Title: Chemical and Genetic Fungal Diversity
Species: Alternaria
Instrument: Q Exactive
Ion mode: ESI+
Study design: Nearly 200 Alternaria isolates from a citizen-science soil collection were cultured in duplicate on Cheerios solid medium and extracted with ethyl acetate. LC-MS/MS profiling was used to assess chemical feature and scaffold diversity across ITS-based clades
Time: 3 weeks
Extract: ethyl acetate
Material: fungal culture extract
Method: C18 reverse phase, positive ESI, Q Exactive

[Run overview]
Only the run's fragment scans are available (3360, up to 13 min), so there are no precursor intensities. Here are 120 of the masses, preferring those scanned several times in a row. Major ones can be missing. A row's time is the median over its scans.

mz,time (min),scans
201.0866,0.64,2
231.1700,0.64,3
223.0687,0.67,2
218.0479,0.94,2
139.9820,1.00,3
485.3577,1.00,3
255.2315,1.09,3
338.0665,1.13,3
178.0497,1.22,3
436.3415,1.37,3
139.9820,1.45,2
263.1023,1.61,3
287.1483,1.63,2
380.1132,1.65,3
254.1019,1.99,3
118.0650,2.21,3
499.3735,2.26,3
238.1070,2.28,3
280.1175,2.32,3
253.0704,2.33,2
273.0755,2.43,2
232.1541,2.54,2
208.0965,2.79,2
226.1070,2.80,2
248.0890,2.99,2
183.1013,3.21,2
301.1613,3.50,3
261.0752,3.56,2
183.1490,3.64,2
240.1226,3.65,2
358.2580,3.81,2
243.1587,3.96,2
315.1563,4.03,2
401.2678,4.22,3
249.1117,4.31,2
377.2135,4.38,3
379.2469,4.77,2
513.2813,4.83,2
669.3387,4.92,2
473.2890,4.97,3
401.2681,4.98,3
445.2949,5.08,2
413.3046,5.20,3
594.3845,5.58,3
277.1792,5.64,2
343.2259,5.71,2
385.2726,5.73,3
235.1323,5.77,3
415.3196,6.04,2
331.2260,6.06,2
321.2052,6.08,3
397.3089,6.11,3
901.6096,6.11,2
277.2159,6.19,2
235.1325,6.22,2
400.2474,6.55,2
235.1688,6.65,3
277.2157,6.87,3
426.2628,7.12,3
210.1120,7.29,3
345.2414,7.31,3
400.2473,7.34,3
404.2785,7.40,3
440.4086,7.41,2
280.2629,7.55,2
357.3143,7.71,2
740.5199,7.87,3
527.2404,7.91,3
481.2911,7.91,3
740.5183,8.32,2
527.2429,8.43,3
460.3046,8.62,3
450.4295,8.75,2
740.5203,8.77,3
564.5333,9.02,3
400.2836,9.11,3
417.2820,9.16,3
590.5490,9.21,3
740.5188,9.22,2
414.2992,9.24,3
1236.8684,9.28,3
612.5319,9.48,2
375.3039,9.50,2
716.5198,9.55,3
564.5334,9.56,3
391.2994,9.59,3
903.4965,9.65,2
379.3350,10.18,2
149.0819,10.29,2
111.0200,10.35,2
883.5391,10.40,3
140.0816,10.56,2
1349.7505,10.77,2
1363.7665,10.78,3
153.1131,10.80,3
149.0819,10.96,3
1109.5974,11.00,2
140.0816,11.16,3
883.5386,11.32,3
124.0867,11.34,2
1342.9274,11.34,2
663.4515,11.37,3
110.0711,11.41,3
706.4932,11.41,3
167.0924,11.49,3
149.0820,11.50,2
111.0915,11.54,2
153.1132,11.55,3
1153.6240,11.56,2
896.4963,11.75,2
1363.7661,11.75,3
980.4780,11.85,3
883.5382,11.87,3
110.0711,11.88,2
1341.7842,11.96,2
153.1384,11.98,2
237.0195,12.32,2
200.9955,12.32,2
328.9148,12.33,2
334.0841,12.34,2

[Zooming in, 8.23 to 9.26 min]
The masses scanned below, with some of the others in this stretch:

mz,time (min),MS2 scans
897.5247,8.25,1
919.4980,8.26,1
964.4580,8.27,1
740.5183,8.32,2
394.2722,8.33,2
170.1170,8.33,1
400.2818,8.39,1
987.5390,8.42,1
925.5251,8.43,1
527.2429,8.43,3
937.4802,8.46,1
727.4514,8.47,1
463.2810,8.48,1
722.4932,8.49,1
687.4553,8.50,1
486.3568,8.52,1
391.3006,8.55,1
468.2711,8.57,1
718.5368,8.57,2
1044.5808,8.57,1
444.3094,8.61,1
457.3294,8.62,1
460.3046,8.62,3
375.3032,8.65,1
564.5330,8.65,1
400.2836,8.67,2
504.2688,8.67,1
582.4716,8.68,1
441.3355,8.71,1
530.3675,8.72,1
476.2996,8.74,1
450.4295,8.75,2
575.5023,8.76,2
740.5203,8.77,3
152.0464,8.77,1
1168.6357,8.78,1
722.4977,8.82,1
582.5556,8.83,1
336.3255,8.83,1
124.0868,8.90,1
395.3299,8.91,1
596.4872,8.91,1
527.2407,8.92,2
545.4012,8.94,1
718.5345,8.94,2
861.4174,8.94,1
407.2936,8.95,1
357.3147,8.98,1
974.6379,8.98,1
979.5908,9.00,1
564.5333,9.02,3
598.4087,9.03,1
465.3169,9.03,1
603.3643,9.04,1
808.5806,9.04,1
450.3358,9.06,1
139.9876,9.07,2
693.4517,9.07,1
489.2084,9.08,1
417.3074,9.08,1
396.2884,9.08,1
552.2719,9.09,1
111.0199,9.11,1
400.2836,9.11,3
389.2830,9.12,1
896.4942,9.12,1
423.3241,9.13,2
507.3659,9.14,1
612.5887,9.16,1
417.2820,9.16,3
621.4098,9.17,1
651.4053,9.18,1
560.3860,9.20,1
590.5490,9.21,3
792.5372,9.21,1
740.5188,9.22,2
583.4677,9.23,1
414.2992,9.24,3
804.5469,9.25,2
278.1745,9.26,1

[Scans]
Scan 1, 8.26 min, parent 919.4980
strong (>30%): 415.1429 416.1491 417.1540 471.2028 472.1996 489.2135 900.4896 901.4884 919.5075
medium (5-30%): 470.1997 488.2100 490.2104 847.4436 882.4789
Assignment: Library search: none. Formula: undetermined. Losses from the precursor: H2O to 901.4884.

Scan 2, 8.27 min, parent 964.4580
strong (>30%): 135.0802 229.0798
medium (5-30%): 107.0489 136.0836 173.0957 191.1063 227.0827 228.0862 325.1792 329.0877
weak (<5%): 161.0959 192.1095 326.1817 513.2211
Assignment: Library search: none. Formula: undetermined. Small ions: 135.0802 C9H11O+, 107.0489 C7H7O+.

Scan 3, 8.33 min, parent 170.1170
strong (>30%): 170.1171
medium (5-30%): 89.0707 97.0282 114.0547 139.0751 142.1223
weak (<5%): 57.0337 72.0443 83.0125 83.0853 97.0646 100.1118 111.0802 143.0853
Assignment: Ion formula C9H16NO2+; adduct and structure open.
Peaks: 57.0337 C3H5O+ (loss of C6H11NO); 72.0443 C3H6NO+ (loss of C6H10O); 83.0125 C4H3O2+ (loss of C5H13N); 83.0853 C6H11+ (loss of C3H5NO2); 97.0282 C5H5O2+ (loss of C4H11N); 97.0646 C6H9O+ (loss of C3H7NO); 100.1118 C6H14N+ (loss of C3H2O2); 111.0802 C7H11O+ (loss of C2H5NO); 114.0547 C5H8NO2+ (loss of C4H8); 139.0751 C8H11O2+ (loss of CH5N); 142.1223 C8H16NO+ (loss of CO); 170.1171 C9H16NO2+ precursor

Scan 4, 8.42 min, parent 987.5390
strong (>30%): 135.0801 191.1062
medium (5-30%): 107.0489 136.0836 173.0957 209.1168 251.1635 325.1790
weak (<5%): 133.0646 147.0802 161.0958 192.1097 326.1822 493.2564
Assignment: Best ion formula, uncertain: C60H76NO11+. What was isolated is the M+1 isotope of that ion.

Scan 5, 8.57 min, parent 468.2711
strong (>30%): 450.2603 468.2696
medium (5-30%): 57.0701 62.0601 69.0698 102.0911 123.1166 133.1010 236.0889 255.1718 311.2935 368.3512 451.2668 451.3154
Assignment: C26H39NNaO5+; most likely C26H39NO5 as [M+Na]+. No structure assigned. This ion alone may not settle the call.
Peaks: 57.0701 C4H9+; 62.0601 C2H8NO+; 69.0698 C5H9+; 102.0911 C5H12NO+; 123.1166 C9H15+; 133.1010 C10H13+; 236.0889 C10H15NNaO4+; 255.1718 C16H24NaO+; 450.2603 C26H37NNaO4+ (loss of H2O); 451.2668 C26H38NNaO4+•; 468.2696 C26H39NNaO5+ precursor

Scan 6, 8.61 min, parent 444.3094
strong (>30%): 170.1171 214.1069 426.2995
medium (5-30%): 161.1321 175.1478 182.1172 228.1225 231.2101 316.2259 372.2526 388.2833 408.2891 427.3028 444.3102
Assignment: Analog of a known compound (CCC(C)c1c(O)c(C(=O)C2C3C(C)CC(C)CC3C=CC2C2(C)OC2C)c(O)n1C); mass difference +14.0157, +CH2. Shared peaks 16, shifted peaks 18. That gives C27H41NO4 ([M+H]+). Probably one more CH2 (methylated form or homolog); the site is not known. Treat the relationship as a lead only.
Peaks: 161.1321 C12H17+; 170.1171 C9H16NO2+; 175.1478 C13H19+; 182.1172 C10H16NO2+; 214.1069 C10H16NO4+; 228.1225 C11H18NO4+; 231.2101 C17H27+; 316.2259 C20H30NO2+ (loss of C7H12O2); 372.2526 C23H34NO3+ (loss of C4H8O); 388.2833 C24H38NO3+ (loss of C3H4O); 408.2891 C27H38NO2+ (loss of 2 H2O); 426.2995 C27H40NO3+ (loss of H2O); 444.3102 C27H42NO4+ precursor

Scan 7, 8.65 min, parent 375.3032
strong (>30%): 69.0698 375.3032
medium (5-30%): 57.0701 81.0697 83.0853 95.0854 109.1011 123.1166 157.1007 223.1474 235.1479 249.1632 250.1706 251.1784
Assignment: Ion formula C28H39+; adduct and structure open. This scan alone may not settle the call.
Peaks: 57.0701 C4H9+; 69.0698 C5H9+; 81.0697 C6H9+; 83.0853 C6H11+; 95.0854 C7H11+; 109.1011 C8H13+; 123.1166 C9H15+; 157.1007 C12H13+; 223.1474 C17H19+ (loss of C11H20); 235.1479 C18H19+ (loss of C10H20); 249.1632 C19H21+ (loss of C9H18); 250.1706 C19H22+•; 251.1784 C19H23+ (loss of C9H16); 375.3032 C28H39+ precursor

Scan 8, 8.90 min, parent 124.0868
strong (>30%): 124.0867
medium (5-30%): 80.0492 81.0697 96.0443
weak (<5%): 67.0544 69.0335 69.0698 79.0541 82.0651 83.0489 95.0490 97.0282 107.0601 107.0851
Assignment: C6H10N3+; most likely C6H9N3 as [M+H]+. No structure assigned.

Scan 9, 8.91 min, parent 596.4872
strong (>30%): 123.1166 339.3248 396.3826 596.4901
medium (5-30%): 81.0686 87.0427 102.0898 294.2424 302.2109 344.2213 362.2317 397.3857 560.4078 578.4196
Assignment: Best ion formula, uncertain: C35H66NO6+. This scan alone may not settle the call.
Peaks: 123.1166 C9H15+; 294.2424 C18H32NO2+; 302.2109 C19H28NO2+; 339.3248 C22H43O2+; 396.3826 C25H50NO2+; 596.4901 C35H66NO6+ precursor

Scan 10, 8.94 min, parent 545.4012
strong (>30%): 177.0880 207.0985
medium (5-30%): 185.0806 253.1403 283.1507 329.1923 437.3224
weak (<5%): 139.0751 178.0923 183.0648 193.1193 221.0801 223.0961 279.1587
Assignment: Best ion formula, uncertain: C28H58NaO8+. This ion alone may not settle the call.
Peaks: 185.0806 C9H13O4+; 329.1923 C15H30NaO6+

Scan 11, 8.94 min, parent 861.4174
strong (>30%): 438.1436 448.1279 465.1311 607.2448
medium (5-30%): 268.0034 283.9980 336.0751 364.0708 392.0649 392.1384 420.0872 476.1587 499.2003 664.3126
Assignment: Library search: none. Formula: undetermined.

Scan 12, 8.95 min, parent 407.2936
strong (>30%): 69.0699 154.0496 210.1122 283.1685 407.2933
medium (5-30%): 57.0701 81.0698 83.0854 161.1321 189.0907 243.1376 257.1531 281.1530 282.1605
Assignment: C28H39O2+; most likely C28H38O2 as [M+H]+. No structure assigned.
Peaks: 57.0701 C4H9+; 69.0699 C5H9+; 81.0698 C6H9+; 83.0854 C6H11+; 161.1321 C12H17+; 189.0907 C12H13O2+; 243.1376 C16H19O2+ (loss of C12H20); 257.1531 C17H21O2+ (loss of C11H18); 281.1530 C19H21O2+ (loss of C9H18); 282.1605 C19H22O2+•; 283.1685 C19H23O2+ (loss of C9H16); 407.2933 C28H39O2+ precursor

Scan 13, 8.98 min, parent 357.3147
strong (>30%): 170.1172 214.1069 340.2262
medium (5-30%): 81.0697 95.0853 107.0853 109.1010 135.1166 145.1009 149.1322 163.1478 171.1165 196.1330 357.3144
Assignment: C25H41O+; most likely C25H40O as [M+H]+. No structure assigned. Much of the strong signal is not assigned to this ion.

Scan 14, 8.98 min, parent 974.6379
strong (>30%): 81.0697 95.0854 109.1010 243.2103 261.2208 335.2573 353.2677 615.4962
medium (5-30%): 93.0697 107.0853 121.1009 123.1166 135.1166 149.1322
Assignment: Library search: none. Formula: undetermined. Small ions: 149.1322 C11H17+, 135.1166 C10H15+, 123.1166 C9H15+, 121.1009 C9H13+, 109.1010 C8H13+, 107.0853 C8H11+, 95.0854 C7H11+, 93.0697 C7H9+, 81.0697 C6H9+.

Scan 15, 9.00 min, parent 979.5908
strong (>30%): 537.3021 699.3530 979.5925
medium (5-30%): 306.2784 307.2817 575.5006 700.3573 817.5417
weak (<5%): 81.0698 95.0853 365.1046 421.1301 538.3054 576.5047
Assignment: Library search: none. Formula: undetermined. Small ions: 95.0853 C7H11+, 81.0698 C6H9+.

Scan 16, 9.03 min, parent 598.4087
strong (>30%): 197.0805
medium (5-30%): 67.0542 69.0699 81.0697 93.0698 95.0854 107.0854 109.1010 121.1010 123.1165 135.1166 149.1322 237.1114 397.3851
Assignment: C36H56NO6+; most likely C36H52O6 as [M+NH4]+. No structure assigned.
Peaks: 67.0542 C5H7+; 69.0699 C5H9+; 81.0697 C6H9+; 93.0698 C7H9+; 95.0854 C7H11+; 107.0854 C8H11+; 109.1010 C8H13+; 121.1010 C9H13+; 123.1165 C9H15+; 135.1166 C10H15+; 149.1322 C11H17+; 197.0805 C10H13O4+; 237.1114 C13H17O4+

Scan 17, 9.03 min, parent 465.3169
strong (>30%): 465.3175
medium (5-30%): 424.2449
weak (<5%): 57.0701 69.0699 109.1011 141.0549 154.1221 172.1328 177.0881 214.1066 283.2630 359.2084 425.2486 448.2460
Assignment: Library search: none. Formula: undetermined. Small ions: 172.1328 C9H18NO2+, 154.1221 C9H16NO+, 141.0549 C7H9O3+, 109.1011 C8H13+, 69.0699 C5H9+.

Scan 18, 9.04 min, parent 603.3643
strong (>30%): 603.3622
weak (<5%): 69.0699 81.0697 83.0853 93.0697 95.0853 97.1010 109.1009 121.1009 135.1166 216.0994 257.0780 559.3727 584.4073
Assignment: Elutes with scan 16, and together they fit one molecule, C36H52O6, as [M+NH4]+ there and [M+Na]+ here. So this ion is probably C36H52NaO6+.
Peaks: 69.0699 C5H9+; 81.0697 C6H9+; 83.0853 C6H11+; 93.0697 C7H9+; 95.0853 C7H11+; 97.1010 C7H13+; 109.1009 C8H13+; 121.1009 C9H13+; 135.1166 C10H15+; 257.0780 C13H14NaO4+; 559.3727 C35H52NaO4+ (loss of CO2); 603.3622 C36H52NaO6+ precursor

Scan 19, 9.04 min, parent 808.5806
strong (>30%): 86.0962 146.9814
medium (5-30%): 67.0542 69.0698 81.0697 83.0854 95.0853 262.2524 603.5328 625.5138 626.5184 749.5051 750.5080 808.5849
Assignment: C44H84NNaO8P+; most likely C44H84NO8P as [M+Na]+. No structure assigned. Likely class: Glycerophospholipids.
Peaks: 67.0542 C5H7+; 69.0698 C5H9+; 81.0697 C6H9+; 83.0854 C6H11+; 86.0962 C5H12N+; 95.0853 C7H11+; 146.9814 C2H5NaO4P+; 262.2524 C18H32N+; 749.5051 C41H75NaO8P+ (loss of C3H9N); 808.5849 C44H84NNaO8P+ precursor

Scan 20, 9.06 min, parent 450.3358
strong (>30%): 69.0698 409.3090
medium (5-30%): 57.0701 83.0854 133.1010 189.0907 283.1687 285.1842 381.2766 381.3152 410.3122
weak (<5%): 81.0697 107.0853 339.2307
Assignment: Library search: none. Candidate ion formulas, none certain: C30H44NO2+, score 0.87. Assuming C30H44NO2+: fragment formulas: 409.3090 C28H41O2+, 381.3152 C27H41O+, 381.2766 C26H37O2+, 339.2307 C23H31O2+, 285.1842 C19H25O2+, 283.1687 C19H23O2+, 189.0907 C12H13O2+, 133.1010 C10H13+, 107.0853 C8H11+, 83.0854 C6H11+, 81.0697 C6H9+, 69.0698 C5H9+, 57.0701 C4H9+.

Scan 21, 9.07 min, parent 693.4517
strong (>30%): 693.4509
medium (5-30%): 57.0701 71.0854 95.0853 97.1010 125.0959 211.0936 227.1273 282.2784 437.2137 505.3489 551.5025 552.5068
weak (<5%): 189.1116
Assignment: Best ion formula, uncertain: C37H66NaO10+.
Peaks: 57.0701 C4H9+; 71.0854 C5H11+; 95.0853 C7H11+; 97.1010 C7H13+; 125.0959 C8H13O+; 189.1116 C9H17O4+; 211.0936 C9H16NaO4+; 227.1273 C12H19O4+; 437.2137 C21H34NaO8+; 505.3489 C28H50NaO6+ (loss of C9H16O4); 693.4509 C37H66NaO10+ precursor

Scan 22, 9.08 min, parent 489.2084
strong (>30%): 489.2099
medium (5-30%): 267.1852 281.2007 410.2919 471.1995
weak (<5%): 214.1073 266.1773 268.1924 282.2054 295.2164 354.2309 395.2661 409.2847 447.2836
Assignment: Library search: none. Candidate ion formulas, none certain: C26H38BrN2O2+, score 0.09.

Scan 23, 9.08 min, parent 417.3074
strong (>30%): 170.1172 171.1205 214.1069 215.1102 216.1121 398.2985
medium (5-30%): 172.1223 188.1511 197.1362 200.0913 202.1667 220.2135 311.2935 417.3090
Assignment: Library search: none. Formula: undetermined. Small ions: 170.1172 C9H16NO2+.

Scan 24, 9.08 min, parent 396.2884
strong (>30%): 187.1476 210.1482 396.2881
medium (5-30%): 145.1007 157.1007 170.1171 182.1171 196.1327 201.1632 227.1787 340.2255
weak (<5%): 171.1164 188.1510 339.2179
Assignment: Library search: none. Candidate ion formulas, none certain: C26H38NO2+, score 0.83. Assuming C26H38NO2+: assigned ions: 340.2255 C22H30NO2+, 227.1787 C17H23+, 210.1482 C12H20NO2+, 201.1632 C15H21+, 196.1327 C11H18NO2+, 187.1476 C14H19+, 182.1171 C10H16NO2+, 171.1164 C13H15+, 170.1171 C9H16NO2+, 157.1007 C12H13+, 145.1007 C11H13+. Losses from the precursor: C4H8 to 340.2255.

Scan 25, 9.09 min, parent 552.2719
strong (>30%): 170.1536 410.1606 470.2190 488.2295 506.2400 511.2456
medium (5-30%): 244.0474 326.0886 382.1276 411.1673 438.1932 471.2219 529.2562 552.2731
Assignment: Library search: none. Formula: undetermined. Small ions: 170.1536 C10H20NO+.

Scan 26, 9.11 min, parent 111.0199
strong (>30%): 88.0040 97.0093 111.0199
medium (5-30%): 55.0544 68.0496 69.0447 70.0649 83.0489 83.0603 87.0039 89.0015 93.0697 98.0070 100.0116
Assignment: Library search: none. Formula: undetermined.

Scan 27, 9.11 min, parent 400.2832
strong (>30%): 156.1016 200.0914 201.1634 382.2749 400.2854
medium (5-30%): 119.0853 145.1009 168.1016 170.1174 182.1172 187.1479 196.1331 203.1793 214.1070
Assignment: C25H38NO3+; most likely C25H37NO3 as [M+H]+. No structure assigned.
Peaks: 119.0853 C9H11+; 145.1009 C11H13+; 156.1016 C8H14NO2+; 168.1016 C9H14NO2+; 170.1174 C9H16NO2+; 182.1172 C10H16NO2+; 187.1479 C14H19+; 196.1331 C11H18NO2+; 201.1634 C15H21+ (loss of C10H17NO3); 203.1793 C15H23+ (loss of C10H15NO3); 382.2749 C25H36NO2+ (loss of H2O); 400.2854 C25H38NO3+ precursor

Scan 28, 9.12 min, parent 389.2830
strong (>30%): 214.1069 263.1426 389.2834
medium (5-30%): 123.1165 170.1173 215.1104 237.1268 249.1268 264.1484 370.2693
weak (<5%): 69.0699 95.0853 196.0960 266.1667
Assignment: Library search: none. Formula: undetermined. Small ions: 170.1173 C9H16NO2+, 123.1165 C9H15+.

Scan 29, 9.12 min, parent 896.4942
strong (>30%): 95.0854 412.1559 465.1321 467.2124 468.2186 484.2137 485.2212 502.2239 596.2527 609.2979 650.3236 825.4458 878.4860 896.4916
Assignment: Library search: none. Formula: undetermined. Losses from the precursor: H2O to 878.4860. Small ions: 95.0854 C7H11+.

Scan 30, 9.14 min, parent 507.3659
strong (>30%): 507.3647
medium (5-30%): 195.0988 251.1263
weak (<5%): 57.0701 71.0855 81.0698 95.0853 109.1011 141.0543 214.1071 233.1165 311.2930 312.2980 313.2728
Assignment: Ion formula C28H52NaO6+; adduct and structure open. Likely class: Glycerolipids.
Peaks: 57.0701 C4H9+; 71.0855 C5H11+; 81.0698 C6H9+; 95.0853 C7H11+; 109.1011 C8H13+; 141.0543 C7H9O3+; 195.0988 C9H16NaO3+; 233.1165 C14H17O3+; 311.2930 C20H39O2+ (loss of C8H13NaO4); 313.2728 C19H37O3+ (loss of C9H15NaO3); 507.3647 C28H52NaO6+ precursor

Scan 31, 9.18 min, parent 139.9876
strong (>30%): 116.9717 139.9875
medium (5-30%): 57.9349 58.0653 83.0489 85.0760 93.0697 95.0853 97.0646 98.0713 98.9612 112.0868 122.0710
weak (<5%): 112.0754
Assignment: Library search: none. Formula: undetermined.

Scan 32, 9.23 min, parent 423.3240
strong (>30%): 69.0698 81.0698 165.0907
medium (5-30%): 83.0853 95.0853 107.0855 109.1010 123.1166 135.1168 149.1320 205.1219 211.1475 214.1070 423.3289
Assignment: Best ion formula, uncertain: C29H43O2+. Likely class: Prenol lipids.
Structure candidates, most likely first: CC(C)=CCCC(C)=CC=CC(C)=CCCC1(C)CCc2c(C)c(O)c(C)c(C)c2O1 as [M+H]+ 0.13; Vatiquinone, CC(C)=CCCC(C)=CCCC(C)=CCCC(C)(O)CCC1=C(C)C(=O)C(C)=C(C)C1=O as [M+H-H2O]+ 0.07; none of these 0.80
Peaks: 69.0698 C5H9+; 81.0698 C6H9+; 83.0853 C6H11+; 95.0853 C7H11+; 107.0855 C8H11+; 109.1010 C8H13+; 123.1166 C9H15+; 135.1168 C10H15+; 149.1320 C11H17+; 165.0907 C10H13O2+; 205.1219 C13H17O2+; 211.1475 C16H19+; 423.3289 C29H43O2+ precursor

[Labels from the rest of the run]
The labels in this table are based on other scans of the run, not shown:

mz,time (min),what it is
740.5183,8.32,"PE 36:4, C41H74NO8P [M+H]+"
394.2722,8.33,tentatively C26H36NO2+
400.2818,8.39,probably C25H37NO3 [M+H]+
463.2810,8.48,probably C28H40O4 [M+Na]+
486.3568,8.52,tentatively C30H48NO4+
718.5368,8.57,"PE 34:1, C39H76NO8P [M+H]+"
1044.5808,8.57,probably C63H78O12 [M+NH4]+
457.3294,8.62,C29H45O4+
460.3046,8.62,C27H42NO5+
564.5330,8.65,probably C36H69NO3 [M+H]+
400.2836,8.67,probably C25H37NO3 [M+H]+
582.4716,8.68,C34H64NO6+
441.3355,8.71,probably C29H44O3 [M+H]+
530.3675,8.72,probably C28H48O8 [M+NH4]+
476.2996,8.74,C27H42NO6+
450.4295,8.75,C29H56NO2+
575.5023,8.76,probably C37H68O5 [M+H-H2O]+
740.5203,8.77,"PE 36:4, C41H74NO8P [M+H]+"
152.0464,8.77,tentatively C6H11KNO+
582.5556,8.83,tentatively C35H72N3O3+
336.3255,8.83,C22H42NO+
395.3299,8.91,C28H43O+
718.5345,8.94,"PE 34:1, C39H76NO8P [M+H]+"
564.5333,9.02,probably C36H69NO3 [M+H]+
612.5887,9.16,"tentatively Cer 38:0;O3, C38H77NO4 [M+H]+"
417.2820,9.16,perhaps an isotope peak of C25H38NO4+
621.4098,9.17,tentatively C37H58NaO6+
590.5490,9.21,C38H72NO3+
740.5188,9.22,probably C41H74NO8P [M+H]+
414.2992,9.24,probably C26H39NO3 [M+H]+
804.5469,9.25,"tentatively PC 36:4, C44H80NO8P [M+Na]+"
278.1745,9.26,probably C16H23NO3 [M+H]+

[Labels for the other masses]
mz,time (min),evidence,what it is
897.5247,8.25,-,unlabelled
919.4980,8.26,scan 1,unlabelled
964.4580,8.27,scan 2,unlabelled
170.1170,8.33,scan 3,C9H16NO2+
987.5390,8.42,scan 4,perhaps an isotope peak of C60H76NO11+
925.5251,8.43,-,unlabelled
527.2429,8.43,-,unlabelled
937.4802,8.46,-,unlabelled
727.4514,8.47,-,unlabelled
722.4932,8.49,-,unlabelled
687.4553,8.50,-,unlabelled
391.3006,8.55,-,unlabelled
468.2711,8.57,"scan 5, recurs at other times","probably C26H39NO5 [M+Na]+ (perhaps background, or a peak's tail)"
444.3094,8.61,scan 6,probably C27H41NO4 [M+H]+
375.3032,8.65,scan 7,probably C28H39+
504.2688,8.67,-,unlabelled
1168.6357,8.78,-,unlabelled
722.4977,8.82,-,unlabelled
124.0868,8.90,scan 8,probably C6H9N3 [M+H]+
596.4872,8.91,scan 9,tentatively C35H66NO6+
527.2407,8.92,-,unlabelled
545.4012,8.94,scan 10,tentatively C28H58NaO8+
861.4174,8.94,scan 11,unlabelled
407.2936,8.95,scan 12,probably C28H38O2 [M+H]+
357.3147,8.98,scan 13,probably C25H40O [M+H]+ (the spectrum may be mixed)
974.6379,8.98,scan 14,unlabelled
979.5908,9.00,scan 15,unlabelled
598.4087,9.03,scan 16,probably C36H52O6 [M+NH4]+
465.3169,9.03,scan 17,unlabelled
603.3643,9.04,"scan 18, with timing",probably [M+Na]+ of the molecule that gives 598.4087 (C36H52O6)
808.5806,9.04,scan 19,probably C44H84NO8P [M+Na]+
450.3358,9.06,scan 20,unlabelled
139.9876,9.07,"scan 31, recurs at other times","unlabelled (perhaps background, or a peak's tail)"
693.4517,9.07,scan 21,tentatively C37H66NaO10+
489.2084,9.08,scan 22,unlabelled
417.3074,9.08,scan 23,unlabelled
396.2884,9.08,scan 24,unlabelled
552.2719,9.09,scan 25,unlabelled
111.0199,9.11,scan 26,unlabelled
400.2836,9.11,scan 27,probably C25H37NO3 [M+H]+
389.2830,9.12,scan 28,unlabelled
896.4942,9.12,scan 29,unlabelled
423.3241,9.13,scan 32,tentatively C29H43O2+
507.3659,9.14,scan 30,C28H52NaO6+
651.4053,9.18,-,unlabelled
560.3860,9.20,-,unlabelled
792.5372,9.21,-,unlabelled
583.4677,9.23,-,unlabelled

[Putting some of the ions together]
- At 9.03 min, 2 masses probably come from one molecule, C36H52O6: 598.4087 [M+NH4]+ and 603.3643 [M+Na]+.